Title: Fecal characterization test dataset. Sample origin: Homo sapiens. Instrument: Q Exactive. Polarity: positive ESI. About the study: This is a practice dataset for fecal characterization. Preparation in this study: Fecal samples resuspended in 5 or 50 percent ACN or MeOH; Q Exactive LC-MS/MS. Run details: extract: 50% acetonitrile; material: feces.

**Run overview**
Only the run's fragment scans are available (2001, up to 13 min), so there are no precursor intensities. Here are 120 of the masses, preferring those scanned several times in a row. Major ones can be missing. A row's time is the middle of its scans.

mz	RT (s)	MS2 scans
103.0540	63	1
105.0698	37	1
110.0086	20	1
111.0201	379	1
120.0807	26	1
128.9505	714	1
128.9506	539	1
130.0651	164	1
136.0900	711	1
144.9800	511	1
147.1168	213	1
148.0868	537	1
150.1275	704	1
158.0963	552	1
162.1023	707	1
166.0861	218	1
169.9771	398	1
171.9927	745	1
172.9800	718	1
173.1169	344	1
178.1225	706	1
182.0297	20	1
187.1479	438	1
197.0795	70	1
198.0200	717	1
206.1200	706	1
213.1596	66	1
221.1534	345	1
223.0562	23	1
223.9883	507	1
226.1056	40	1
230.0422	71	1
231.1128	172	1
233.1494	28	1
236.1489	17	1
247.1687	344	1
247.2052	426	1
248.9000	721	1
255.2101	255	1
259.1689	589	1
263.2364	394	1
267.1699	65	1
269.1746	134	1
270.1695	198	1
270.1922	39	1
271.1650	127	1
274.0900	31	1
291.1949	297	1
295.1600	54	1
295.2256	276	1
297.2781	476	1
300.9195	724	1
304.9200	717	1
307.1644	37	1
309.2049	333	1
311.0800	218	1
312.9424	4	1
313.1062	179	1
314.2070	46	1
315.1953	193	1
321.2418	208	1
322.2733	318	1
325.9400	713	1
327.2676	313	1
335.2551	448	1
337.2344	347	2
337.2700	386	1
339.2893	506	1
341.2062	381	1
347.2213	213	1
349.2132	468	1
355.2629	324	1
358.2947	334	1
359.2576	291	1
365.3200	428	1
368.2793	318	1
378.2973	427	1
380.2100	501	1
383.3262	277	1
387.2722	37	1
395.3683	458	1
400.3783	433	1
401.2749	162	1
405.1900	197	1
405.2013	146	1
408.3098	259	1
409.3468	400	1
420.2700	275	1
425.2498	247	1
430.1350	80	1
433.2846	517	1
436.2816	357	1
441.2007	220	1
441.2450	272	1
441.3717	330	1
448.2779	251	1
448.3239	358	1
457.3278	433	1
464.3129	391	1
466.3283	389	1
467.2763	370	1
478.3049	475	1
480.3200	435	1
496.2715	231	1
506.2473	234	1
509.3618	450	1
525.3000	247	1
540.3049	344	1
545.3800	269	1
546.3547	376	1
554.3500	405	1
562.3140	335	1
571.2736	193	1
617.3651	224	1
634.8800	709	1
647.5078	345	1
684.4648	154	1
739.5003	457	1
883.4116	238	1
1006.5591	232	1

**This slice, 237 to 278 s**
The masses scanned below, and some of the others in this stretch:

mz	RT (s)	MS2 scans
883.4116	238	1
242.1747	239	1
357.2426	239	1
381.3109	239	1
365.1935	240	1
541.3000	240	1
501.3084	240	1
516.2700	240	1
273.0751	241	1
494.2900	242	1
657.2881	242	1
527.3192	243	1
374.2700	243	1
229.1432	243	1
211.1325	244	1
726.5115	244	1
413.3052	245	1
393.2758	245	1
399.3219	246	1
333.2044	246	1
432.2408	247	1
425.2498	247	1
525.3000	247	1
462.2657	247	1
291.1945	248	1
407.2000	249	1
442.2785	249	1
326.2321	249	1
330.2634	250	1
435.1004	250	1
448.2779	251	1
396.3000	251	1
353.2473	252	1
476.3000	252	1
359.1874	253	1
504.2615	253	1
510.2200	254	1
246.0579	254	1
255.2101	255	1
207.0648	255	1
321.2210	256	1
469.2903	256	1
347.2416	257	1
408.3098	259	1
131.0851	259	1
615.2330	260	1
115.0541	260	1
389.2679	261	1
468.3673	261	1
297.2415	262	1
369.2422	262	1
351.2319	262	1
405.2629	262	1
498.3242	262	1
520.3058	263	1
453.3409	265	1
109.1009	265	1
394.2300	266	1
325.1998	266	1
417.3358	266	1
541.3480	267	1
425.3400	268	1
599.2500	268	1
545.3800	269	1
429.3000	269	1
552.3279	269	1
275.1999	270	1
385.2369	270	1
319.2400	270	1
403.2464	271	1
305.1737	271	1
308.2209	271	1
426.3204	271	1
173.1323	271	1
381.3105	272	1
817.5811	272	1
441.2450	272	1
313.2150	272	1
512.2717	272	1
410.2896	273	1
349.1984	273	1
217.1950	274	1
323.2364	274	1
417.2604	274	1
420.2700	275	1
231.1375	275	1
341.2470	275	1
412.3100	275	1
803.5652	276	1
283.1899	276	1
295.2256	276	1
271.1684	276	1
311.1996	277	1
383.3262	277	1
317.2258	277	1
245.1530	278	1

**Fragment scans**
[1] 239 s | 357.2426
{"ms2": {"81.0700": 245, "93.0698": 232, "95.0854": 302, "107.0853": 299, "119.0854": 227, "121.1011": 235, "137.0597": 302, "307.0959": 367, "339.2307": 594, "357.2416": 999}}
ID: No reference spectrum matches. Formula: undetermined. Small ions: 121.1011 C9H13+, 119.0854 C9H11+, 107.0853 C8H11+, 95.0854 C7H11+, 93.0698 C7H9+, 81.0700 C6H9+.

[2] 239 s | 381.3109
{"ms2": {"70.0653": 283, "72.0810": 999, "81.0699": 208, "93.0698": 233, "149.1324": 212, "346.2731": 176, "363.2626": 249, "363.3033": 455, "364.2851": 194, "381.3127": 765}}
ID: Ion formula probably C22H41N2O3+. Confidence 0.74.
Annotated peaks:
  381.3127 C22H41N2O3+ precursor
  364.2851 C22H38NO3+ (loss of NH3)
  346.2731 C22H36NO2+ (loss of H2O + NH3)
  149.1324 C11H17+
  93.0698 C7H9+
  81.0699 C6H9+
  72.0810 C4H10N+
  70.0653 C4H8N+

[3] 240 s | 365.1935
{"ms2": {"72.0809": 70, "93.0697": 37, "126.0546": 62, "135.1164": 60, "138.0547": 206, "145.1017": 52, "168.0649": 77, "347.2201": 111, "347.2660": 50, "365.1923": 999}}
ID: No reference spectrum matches. Formula: undetermined. Small ions: 145.1017 C11H13+, 138.0547 C7H8NO2+, 135.1164 C10H15+, 126.0546 C6H8NO2+, 93.0697 C7H9+, 72.0809 C4H10N+.

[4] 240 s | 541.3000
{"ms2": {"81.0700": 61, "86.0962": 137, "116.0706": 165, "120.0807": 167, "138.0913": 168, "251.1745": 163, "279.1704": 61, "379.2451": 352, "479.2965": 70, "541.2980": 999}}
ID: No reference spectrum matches. Formula: undetermined. Small ions: 138.0913 C8H12NO+, 120.0807 C8H10N+, 116.0706 C5H10NO2+, 86.0962 C5H12N+, 81.0700 C6H9+. Possible markers: 120.0807 (phenylalanine immonium), 86.0962 (leucine or isoleucine immonium).

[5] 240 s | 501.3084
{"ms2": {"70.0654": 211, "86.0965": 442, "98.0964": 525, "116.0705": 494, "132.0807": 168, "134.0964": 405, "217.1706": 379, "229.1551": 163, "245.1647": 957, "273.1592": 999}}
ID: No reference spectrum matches. Formula: undetermined. Small ions: 134.0964 C9H12N+, 132.0807 C9H10N+, 116.0705 C5H10NO2+, 98.0964 C6H12N+, 86.0965 C5H12N+, 70.0654 C4H8N+. Possible markers: 86.0965 (leucine or isoleucine immonium), 70.0654 (proline immonium).

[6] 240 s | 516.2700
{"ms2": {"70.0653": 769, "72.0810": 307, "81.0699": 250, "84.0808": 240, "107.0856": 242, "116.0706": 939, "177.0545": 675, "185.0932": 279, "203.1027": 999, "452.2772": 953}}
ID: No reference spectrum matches. Formula: undetermined. Small ions: 116.0706 C5H10NO2+, 107.0856 C8H11+, 84.0808 C5H10N+, 81.0699 C6H9+, 72.0810 C4H10N+, 70.0653 C4H8N+. Possible markers: 84.0808 (lysine or pipecolate immonium), 70.0653 (proline immonium).

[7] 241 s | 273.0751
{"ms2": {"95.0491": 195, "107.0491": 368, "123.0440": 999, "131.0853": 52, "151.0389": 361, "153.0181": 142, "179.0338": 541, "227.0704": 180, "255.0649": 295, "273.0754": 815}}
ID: [M+H]+ of C15H12O5; best candidate, uncertain: BIDD:ER0071, O=C1c2c(O)cc(O)cc2OCC1c1ccc(O)cc1. Confidence 0.51. Likely class: Isoflavonoids.
Structure candidates for C15H12O5 [M+H]+, most likely first:
  BIDD:ER0071, O=C1c2c(O)cc(O)cc2OCC1c1ccc(O)cc1 (51%)
  6-Hydroxydihydrodaidzein, O=C1c2cc(O)c(O)cc2OCC1c1ccc(O)cc1 (18%)
  8-Hydroxydihydrodaidzein, O=C1c2ccc(O)c(O)c2OCC1c1ccc(O)cc1 (5%)
  7,8-dihydroxy-3-(4-hydroxyphenyl)-3,4-dihydrochromen-2-one, O=C1Oc2c(ccc(O)c2O)CC1c1ccc(O)cc1 (4%)
  other (22%)
Annotated peaks:
  273.0754 C15H13O5+ precursor
  255.0649 C15H11O4+ (loss of H2O)
  227.0704 C14H11O3+ (loss of CH2O2)
  179.0338 C9H7O4+ (loss of C6H6O)
  153.0181 C7H5O4+
  151.0389 C8H7O3+
  123.0440 C7H7O2+
  107.0491 C7H7O+
  95.0491 C6H7O+

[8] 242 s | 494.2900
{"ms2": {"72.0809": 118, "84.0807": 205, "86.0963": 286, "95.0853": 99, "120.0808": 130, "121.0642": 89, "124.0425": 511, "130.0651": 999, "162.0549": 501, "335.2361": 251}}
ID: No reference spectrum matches. Formula: undetermined. Small ions: 130.0651 C9H8N+, 120.0808 C8H10N+, 95.0853 C7H11+, 86.0963 C5H12N+, 84.0807 C5H10N+, 72.0809 C4H10N+. Possible markers: 130.0651 (indole methylene), 86.0963 (leucine or isoleucine immonium), 84.0807 (lysine or pipecolate immonium).

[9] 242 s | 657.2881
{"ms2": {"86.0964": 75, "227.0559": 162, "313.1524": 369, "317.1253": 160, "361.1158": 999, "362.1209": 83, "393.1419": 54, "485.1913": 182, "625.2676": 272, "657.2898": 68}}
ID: Ion C34H42N4NaO8+, likely [M+Na]+ of C34H42N4O8; structure open. Confidence 0.80.
Structure candidates for C34H42N4O8 [M+Na]+, most likely first:
  CCC1=C(C)C(Cc2[nH]c(C3c4[nH]c(CC5NC(=O)C(C)=C5CCO)c(C)c4C(=O)C3C(=O)OC)c(CCC(=O)O)c2C)NC1=O (in silico) (16%)
  other (84%)
Annotated peaks:
  657.2898 C34H42N4NaO8+ precursor
  361.1158 C19H18N2NaO4+
  313.1524 C16H22N2NaO3+
  86.0964 C5H12N+

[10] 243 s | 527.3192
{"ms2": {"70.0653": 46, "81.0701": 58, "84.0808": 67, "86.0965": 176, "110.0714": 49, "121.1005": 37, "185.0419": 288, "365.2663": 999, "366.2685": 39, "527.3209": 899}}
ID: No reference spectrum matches. Formula: undetermined. Losses from the precursor: C6H10O5 to 365.2663. Small ions: 86.0965 C5H12N+, 84.0808 C5H10N+, 81.0701 C6H9+. Possible markers: 86.0965 (leucine or isoleucine immonium).

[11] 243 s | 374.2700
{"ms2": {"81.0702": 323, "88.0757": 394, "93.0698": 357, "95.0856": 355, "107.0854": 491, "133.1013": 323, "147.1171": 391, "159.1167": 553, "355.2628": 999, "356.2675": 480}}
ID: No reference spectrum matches. Formula: undetermined. Small ions: 159.1167 C12H15+, 147.1171 C11H15+, 133.1013 C10H13+, 107.0854 C8H11+, 95.0856 C7H11+, 93.0698 C7H9+, 88.0757 C4H10NO+, 81.0702 C6H9+.

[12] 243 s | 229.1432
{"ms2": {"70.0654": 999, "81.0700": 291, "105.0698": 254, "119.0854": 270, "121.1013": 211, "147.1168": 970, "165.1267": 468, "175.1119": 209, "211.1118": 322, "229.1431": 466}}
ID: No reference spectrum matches. Formula: undetermined. Losses from the precursor: 3 H2O to 175.1119, CH2O2 + H2O to 165.1267. Small ions: 121.1013 C9H13+, 81.0700 C6H9+, 70.0654 C4H8N+. Possible markers: 70.0654 (proline immonium).

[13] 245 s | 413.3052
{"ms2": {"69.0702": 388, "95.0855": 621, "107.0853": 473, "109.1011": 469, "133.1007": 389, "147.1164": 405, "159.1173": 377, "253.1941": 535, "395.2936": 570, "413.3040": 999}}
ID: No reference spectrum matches. Formula: undetermined. Small ions: 159.1173 C12H15+, 147.1164 C11H15+, 133.1007 C10H13+, 109.1011 C8H13+, 107.0853 C8H11+, 95.0855 C7H11+, 69.0702 C5H9+.

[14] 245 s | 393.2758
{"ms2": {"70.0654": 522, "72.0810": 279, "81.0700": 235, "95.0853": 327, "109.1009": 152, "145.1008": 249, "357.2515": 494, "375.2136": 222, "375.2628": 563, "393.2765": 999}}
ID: Ion formula probably C22H37N2O4+. Confidence 0.60.
Annotated peaks:
  393.2765 C22H37N2O4+ precursor
  375.2628 C22H35N2O3+ (loss of H2O)
  145.1008 C11H13+
  109.1009 C8H13+
  95.0853 C7H11+
  81.0700 C6H9+
  72.0810 C4H10N+
  70.0654 C4H8N+

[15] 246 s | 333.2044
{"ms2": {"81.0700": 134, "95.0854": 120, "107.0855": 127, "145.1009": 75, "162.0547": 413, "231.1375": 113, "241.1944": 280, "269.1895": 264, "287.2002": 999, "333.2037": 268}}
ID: Ion C20H29O4+, likely [M+H]+ of C20H28O4; structure open. Confidence 0.88.
Structure candidates for C20H28O4 [M+H]+, most likely first:
  pinusolidic acid, C=C1CCC2C(C)(C(=O)O)CCCC2(C)C1CCC1=CCOC1=O (11%)
  other (89%)
Annotated peaks:
  333.2037 C20H29O4+ precursor
  287.2002 C19H27O2+ (loss of CH2O2)
  269.1895 C19H25O+ (loss of CH2O2 + H2O)
  241.1944 C18H25+ (loss of C2H4O4)
  231.1375 C15H19O2+
  145.1009 C11H13+
  107.0855 C8H11+
  95.0854 C7H11+
  81.0700 C6H9+

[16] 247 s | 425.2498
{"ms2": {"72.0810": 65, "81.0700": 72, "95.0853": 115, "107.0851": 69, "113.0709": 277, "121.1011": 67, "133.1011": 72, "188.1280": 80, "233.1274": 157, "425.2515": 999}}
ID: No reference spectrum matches. Candidate ion formulas, none certain: C19H33N6O5+ 0.21. Small ions: 133.1011 C10H13+, 121.1011 C9H13+, 113.0709 C5H9N2O+, 107.0851 C8H11+, 95.0853 C7H11+, 81.0700 C6H9+, 72.0810 C4H10N+.

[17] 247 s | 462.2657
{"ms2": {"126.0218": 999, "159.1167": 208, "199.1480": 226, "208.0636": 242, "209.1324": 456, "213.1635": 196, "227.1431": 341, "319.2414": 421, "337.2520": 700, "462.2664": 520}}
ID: Ion formula probably C26H40NO4S+. Confidence 0.64.
Annotated peaks:
  462.2664 C26H40NO4S+ precursor
  337.2520 C24H33O+
  319.2414 C24H31+
  227.1431 C16H19O+
  213.1635 C16H21+
  209.1324 C16H17+
  208.0636 C7H14NO4S+
  199.1480 C15H19+
  159.1167 C12H15+
  126.0218 C2H8NO3S+

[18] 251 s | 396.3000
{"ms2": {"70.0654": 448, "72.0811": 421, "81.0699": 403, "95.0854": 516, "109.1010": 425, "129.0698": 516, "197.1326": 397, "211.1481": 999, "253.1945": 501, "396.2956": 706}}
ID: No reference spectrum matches. Candidate ion formulas, none certain: C25H38N3O+ 0.48. Small ions: 129.0698 C10H9+, 109.1010 C8H13+, 95.0854 C7H11+, 81.0699 C6H9+, 72.0811 C4H10N+, 70.0654 C4H8N+. Possible markers: 70.0654 (proline immonium).

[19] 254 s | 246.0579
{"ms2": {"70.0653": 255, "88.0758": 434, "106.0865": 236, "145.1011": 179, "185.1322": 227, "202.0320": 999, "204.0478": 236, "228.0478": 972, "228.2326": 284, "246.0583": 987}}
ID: Ion formula probably C13H12NO2S+. Confidence 0.70.
Annotated peaks:
  246.0583 C13H12NO2S+ precursor
  228.0478 C13H10NOS+ (loss of H2O)
  204.0478 C11H10NOS+ (loss of C2H2O)
  202.0320 C11H8NOS+ (loss of C2H4O)

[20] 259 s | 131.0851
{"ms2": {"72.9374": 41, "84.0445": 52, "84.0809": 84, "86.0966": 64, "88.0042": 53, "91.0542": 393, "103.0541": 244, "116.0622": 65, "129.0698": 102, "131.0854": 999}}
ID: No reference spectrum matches. Formula: undetermined. Losses from the precursor: C2H4 to 103.0541. Small ions: 129.0698 C10H9+, 103.0541 C8H7+, 91.0542 C7H7+. Possible markers: 91.0542 (benzyl or tropylium).

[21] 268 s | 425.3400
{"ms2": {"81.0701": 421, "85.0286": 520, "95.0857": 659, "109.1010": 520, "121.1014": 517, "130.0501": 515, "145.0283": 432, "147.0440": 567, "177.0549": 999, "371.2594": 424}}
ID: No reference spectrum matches. Formula: undetermined. Small ions: 130.0501 C5H8NO3+, 121.1014 C9H13+, 109.1010 C8H13+, 95.0857 C7H11+, 85.0286 C4H5O2+, 81.0701 C6H9+.

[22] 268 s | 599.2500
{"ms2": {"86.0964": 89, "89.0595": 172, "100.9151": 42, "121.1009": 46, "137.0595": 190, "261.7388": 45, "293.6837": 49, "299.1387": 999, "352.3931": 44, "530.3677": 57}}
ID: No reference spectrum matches. Formula: undetermined. Small ions: 89.0595 C4H9O2+, 86.0964 C5H12N+. Possible markers: 89.0595 (polyethylene glycol unit).

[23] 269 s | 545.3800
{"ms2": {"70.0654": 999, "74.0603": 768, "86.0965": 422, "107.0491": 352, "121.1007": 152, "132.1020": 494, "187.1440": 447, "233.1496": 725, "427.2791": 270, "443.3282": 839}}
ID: Ion formula probably C28H53N2O8+. A better scan would help confirm this. Confidence 0.79.
Annotated peaks:
  443.3282 C27H43N2O3+
  427.2791 C22H39N2O6+
  233.1496 C10H21N2O4+
  187.1440 C9H19N2O2+
  132.1020 C6H14NO2+
  121.1007 C9H13+
  107.0491 C7H7O+
  86.0965 C5H12N+
  74.0603 C3H8NO+
  70.0654 C4H8N+

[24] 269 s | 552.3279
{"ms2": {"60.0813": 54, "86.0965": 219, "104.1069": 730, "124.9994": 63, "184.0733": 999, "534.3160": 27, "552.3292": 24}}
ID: Tentatively the lipid LPC 18:2;O2 (C26H50NO9P, [M+H]+). Confidence 0.91.
Annotated peaks:
  552.3292 C26H51NO9P+ precursor
  184.0733 C5H15NO4P+
  124.9994 C2H6O4P+
  104.1069 C5H14NO+
  86.0965 C5H12N+
  60.0813 C3H10N+

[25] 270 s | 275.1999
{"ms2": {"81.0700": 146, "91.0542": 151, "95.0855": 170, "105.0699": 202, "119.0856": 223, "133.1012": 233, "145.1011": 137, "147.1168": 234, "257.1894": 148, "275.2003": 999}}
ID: Ion formula C18H27O2+; adduct and structure open. Confidence 1.00. Likely class: Fatty Acyls.
Annotated peaks:
  275.2003 C18H27O2+ precursor
  257.1894 C18H25O+ (loss of H2O)
  147.1168 C11H15+
  145.1011 C11H13+
  133.1012 C10H13+
  119.0856 C9H11+
  105.0699 C8H9+
  95.0855 C7H11+
  91.0542 C7H7+
  81.0700 C6H9+

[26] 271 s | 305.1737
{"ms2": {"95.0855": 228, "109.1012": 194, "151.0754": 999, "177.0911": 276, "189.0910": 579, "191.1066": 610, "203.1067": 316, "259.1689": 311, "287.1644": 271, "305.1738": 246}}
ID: Ion formula C18H25O4+; adduct and structure open. Confidence 1.00.
Annotated peaks:
  305.1738 C18H25O4+ precursor
  287.1644 C18H23O3+ (loss of H2O)
  259.1689 C17H23O2+ (loss of CH2O2)
  203.1067 C13H15O2+
  191.1066 C12H15O2+
  189.0910 C12H13O2+
  177.0911 C11H13O2+
  151.0754 C9H11O2+
  109.1012 C8H13+
  95.0855 C7H11+

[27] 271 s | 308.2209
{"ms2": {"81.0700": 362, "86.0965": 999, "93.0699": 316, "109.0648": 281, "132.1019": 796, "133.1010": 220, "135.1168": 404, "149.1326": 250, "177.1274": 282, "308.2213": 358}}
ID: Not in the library, but it fragments like JA-L-Ile (CCC=CCC1C(=O)CCC1CC(=O)NC(C(=O)O)C(C)CC) offset by -15.9949 = -O. Likely C18H29NO3, observed as [M+H]+. Suggests one oxygen fewer (a deoxy form). Treat the relationship as a lead only.
Annotated peaks:
  308.2213 C18H30NO3+ precursor
  177.1274 C12H17O+
  149.1326 C11H17+
  135.1168 C10H15+
  133.1010 C10H13+
  132.1019 C6H14NO2+
  109.0648 C7H9O+
  93.0699 C7H9+
  86.0965 C5H12N+
  81.0700 C6H9+

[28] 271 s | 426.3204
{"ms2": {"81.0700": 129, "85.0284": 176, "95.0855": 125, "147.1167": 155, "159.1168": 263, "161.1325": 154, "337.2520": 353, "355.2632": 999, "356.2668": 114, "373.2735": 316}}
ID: [M+NH4]+ of C24H40O5, probably Muricholic acid, CC(CCC(=O)O)C1CCC2C3C(O)C(O)C4CC(O)CCC4(C)C3CCC12C. Confidence 0.73.
Structure candidates for C24H40O5 [M+NH4]+, most likely first:
  Muricholic acid, CC(CCC(=O)O)C1CCC2C3C(O)C(O)C4CC(O)CCC4(C)C3CCC12C (73%)
  CC(CCC(=O)O)C1CCC2C3C(O)CC4CC(O)CCC4(C)C3C(O)CC12C (5%)
  other (22%)
Annotated peaks:
  373.2735 C24H37O3+ (loss of 2 H2O + NH3)
  355.2632 C24H35O2+
  337.2520 C24H33O+
  161.1325 C12H17+
  159.1168 C12H15+
  147.1167 C11H15+
  95.0855 C7H11+
  85.0284 C4H5O2+
  81.0700 C6H9+

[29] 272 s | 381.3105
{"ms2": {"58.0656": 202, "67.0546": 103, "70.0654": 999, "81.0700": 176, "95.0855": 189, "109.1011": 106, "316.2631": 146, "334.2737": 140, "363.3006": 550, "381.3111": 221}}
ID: Ion C22H41N2O3+, likely [M+H]+ of C22H40N2O3; structure open. Confidence 0.80.
Annotated peaks:
  381.3111 C22H41N2O3+ precursor
  363.3006 C22H39N2O2+ (loss of H2O)
  334.2737 C21H36NO2+ (loss of CH5NO)
  316.2631 C21H34NO+
  109.1011 C8H13+
  95.0855 C7H11+
  81.0700 C6H9+
  70.0654 C4H8N+
  67.0546 C5H7+
  58.0656 C3H8N+

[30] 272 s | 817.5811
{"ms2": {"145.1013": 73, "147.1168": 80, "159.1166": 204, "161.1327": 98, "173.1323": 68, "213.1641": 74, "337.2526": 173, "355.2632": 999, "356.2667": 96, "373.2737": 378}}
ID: Comes out with scan 28, and the two masses fit one molecule, C24H40O5, as [M+NH4]+ there and [2M+H]+ here. So this ion is probably C48H81O10+.
Annotated peaks:
  373.2737 C24H37O3+
  355.2632 C24H35O2+
  337.2526 C24H33O+
  213.1641 C16H21+
  173.1323 C13H17+
  161.1327 C12H17+
  159.1166 C12H15+
  147.1168 C11H15+
  145.1013 C11H13+

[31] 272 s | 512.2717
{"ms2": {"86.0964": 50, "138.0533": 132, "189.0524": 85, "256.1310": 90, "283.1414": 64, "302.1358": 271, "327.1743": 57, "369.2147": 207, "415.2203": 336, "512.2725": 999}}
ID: Ion C26H39N3NaO6+, likely [M+Na]+ of C26H39N3O6; structure open. Confidence 0.96.
Annotated peaks:
  512.2725 C26H39N3NaO6+ precursor
  415.2203 C21H32N2NaO5+ (loss of C5H7NO)
  369.2147 C20H30N2NaO3+
  327.1743 C24H23O+
  283.1414 C15H20N2NaO2+
  256.1310 C14H19NNaO2+
  189.0524 C9H10NaO3+
  138.0533 C5H9NNaO2+
  86.0964 C5H12N+

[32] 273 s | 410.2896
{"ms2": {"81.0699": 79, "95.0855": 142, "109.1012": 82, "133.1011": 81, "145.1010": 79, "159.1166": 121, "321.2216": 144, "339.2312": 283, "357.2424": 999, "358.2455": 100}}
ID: Ion C23H40NO5+, likely [M+NH4]+ of C23H36O5; structure open. Confidence 0.90. Likely class: Steroids and steroid derivatives.
Structure candidates for C23H36O5 [M+NH4]+, most likely first:
  CC(CC(=O)O)C1CCC2C3C(O)CC4CC(=O)CCC4(C)C3CC(O)C12C (37%)
  CC12CCC(=O)CC1CC(O)C1C2CC(O)C2(C)C(CCCC(=O)O)CCC12 (7%)
  CC(CCC(=O)O)C1CCC2C3C(O)CC4CC(O)CCC4(C)C3CC3OC312 (6%)
  20,22-dihydrodigoxigenin, CC12CCC(O)CC1CCC1C2CC(O)C2(C)C(C3COC(=O)C3)CCC12O (4%)
  other (46%)
Annotated peaks:
  357.2424 C23H33O3+ (loss of 2 H2O + NH3)
  339.2312 C23H31O2+
  321.2216 C23H29O+
  159.1166 C12H15+
  145.1010 C11H13+
  133.1011 C10H13+
  109.1012 C8H13+
  95.0855 C7H11+
  81.0699 C6H9+

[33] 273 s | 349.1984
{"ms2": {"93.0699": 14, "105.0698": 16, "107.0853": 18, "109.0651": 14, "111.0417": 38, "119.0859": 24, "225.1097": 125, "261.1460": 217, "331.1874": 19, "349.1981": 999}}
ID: Ion C18H30NaO5+, likely [M+Na]+ of C18H30O5; structure open. Confidence 0.94.
Structure candidates for C18H30O5 [M+Na]+, most likely first:
  CCC(O)C1CC(C=CC=CCCCCCCCC(=O)O)OO1 (9%)
  other (91%)
Annotated peaks:
  349.1981 C18H30NaO5+ precursor
  331.1874 C18H28NaO4+ (loss of H2O)
  261.1460 C14H22NaO3+ (loss of C4H8O2)
  225.1097 C10H18NaO4+
  119.0859 C9H11+
  111.0417 C4H8NaO2+
  109.0651 C7H9O+
  107.0853 C8H11+
  105.0698 C8H9+
  93.0699 C7H9+

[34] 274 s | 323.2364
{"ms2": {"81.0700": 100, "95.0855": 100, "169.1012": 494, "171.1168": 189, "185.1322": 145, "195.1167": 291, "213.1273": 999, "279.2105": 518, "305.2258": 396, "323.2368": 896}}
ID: Ion formula probably C23H31O+. Confidence 0.69.
Annotated peaks:
  323.2368 C23H31O+ precursor
  305.2258 C23H29+ (loss of H2O)
  279.2105 C21H27+ (loss of C2H4O)
  213.1273 C15H17O+
  195.1167 C15H15+
  185.1322 C14H17+
  171.1168 C13H15+
  169.1012 C13H13+
  95.0855 C7H11+
  81.0700 C6H9+

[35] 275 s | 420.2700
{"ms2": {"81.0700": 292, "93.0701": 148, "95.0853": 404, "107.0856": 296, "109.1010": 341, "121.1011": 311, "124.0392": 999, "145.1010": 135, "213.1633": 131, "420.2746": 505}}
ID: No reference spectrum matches. Formula: undetermined. Small ions: 145.1010 C11H13+, 124.0392 C6H6NO2+, 121.1011 C9H13+, 109.1010 C8H13+, 107.0856 C8H11+, 95.0853 C7H11+, 93.0701 C7H9+, 81.0700 C6H9+.

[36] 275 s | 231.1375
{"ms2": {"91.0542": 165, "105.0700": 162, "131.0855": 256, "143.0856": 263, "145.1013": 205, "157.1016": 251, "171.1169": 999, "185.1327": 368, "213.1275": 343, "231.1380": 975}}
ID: Ion formula C15H19O2+; adduct and structure open. Confidence 1.00.
Annotated peaks:
  231.1380 C15H19O2+ precursor
  213.1275 C15H17O+ (loss of H2O)
  185.1327 C14H17+ (loss of CH2O2)
  171.1169 C13H15+ (loss of C2H4O2)
  157.1016 C12H13+ (loss of C3H6O2)
  145.1013 C11H13+ (loss of C4H6O2)
  143.0856 C11H11+ (loss of C4H8O2)
  131.0855 C10H11+
  105.0700 C8H9+
  91.0542 C7H7+

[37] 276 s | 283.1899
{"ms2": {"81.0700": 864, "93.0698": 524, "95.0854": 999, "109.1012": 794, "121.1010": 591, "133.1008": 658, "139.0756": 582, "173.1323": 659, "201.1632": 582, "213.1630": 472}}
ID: Ion formula C16H27O4+; adduct and structure open. Confidence 0.99.
Annotated peaks:
  201.1632 C15H21+
  173.1323 C13H17+
  139.0756 C8H11O2+
  133.1008 C10H13+
  121.1010 C9H13+
  109.1012 C8H13+
  95.0854 C7H11+
  93.0698 C7H9+
  81.0700 C6H9+

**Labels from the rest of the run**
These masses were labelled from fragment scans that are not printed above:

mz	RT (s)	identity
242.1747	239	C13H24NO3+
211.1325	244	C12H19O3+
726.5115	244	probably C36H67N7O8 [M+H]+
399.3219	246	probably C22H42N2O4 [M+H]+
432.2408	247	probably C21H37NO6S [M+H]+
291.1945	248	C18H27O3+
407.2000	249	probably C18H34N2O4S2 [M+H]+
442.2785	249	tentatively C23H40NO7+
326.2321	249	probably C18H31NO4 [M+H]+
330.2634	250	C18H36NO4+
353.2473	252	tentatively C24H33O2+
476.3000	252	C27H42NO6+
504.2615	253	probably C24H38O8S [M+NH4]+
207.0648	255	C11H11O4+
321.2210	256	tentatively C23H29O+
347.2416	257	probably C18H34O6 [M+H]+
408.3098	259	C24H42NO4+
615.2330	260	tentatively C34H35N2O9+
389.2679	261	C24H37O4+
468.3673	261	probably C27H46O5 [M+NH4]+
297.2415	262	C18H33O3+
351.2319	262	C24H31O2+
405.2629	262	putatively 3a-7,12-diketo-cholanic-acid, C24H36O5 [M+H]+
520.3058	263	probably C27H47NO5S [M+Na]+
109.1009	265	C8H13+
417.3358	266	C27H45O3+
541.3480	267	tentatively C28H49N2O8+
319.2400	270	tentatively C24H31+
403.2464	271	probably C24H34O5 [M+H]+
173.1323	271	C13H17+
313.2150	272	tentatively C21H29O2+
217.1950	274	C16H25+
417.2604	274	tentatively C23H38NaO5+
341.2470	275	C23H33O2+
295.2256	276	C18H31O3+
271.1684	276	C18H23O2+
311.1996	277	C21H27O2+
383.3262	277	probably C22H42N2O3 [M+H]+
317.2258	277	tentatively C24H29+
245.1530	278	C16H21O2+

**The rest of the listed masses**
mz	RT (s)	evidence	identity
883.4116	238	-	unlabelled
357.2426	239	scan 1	unlabelled
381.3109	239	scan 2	tentatively C22H41N2O3+
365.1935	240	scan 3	unlabelled
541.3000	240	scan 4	unlabelled
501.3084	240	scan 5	unlabelled
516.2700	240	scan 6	unlabelled
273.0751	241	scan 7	tentatively BIDD:ER0071, C15H12O5 [M+H]+
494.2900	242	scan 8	unlabelled
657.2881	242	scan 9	probably C34H42N4O8 [M+Na]+
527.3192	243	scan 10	unlabelled
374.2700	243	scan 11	unlabelled
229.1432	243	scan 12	unlabelled
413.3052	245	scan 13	unlabelled
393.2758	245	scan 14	tentatively C22H37N2O4+
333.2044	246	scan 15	probably C20H28O4 [M+H]+
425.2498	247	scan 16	unlabelled
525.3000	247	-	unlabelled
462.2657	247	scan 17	tentatively C26H40NO4S+
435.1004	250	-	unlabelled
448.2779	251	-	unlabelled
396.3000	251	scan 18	unlabelled
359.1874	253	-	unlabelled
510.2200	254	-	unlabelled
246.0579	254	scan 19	tentatively C13H12NO2S+
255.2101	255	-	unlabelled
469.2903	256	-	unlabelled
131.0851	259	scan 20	unlabelled
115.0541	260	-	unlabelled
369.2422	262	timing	probably [M+H-2H2O]+ of the molecule that gives 405.2629 (putatively 3a-7,12-diketo-cholanic-acid)
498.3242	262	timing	probably [M+H]+ of the molecule that gives 520.3058 (C27H47NO5S)
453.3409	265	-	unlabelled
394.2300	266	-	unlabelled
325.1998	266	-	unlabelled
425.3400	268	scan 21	unlabelled
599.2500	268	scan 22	unlabelled
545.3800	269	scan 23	tentatively C28H53N2O8+
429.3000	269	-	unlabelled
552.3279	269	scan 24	tentatively LPC 18:2;O2, C26H50NO9P [M+H]+
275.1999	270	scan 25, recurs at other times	C18H27O2+ (perhaps background, or a peak's tail)
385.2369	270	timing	probably [M+H-H2O]+ of the molecule that gives 403.2464 (C24H34O5)
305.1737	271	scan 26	C18H25O4+
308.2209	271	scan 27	probably C18H29NO3 [M+H]+
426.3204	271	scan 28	likely Muricholic acid, C24H40O5 [M+NH4]+
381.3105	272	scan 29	probably C22H40N2O3 [M+H]+
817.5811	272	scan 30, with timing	probably [2M+H]+ of the molecule that gives 426.3204 (likely Muricholic acid)
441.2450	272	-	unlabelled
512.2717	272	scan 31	probably C26H39N3O6 [M+Na]+
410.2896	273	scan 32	probably C23H36O5 [M+NH4]+
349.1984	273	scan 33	probably C18H30O5 [M+Na]+
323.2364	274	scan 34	tentatively C23H31O+
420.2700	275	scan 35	unlabelled
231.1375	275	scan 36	C15H19O2+
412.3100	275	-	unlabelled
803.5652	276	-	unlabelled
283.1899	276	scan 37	C16H27O4+

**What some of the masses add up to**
- At 262 s, 2 masses probably come from one molecule, putatively 3a-7,12-diketo-cholanic-acid (C24H36O5): 405.2629 [M+H]+ and 369.2422 [M+H-2H2O]+.
- At 263 s, 2 masses probably come from one molecule, C27H47NO5S: 520.3058 [M+Na]+ and 498.3242 [M+H]+.
- At 271 s, 2 masses probably come from one molecule, C24H34O5: 403.2464 [M+H]+ and 385.2369 [M+H-H2O]+.
- At 271 s, 2 masses probably come from one molecule, likely Muricholic acid (C24H40O5): 426.3204 [M+NH4]+ and 817.5811 [2M+H]+.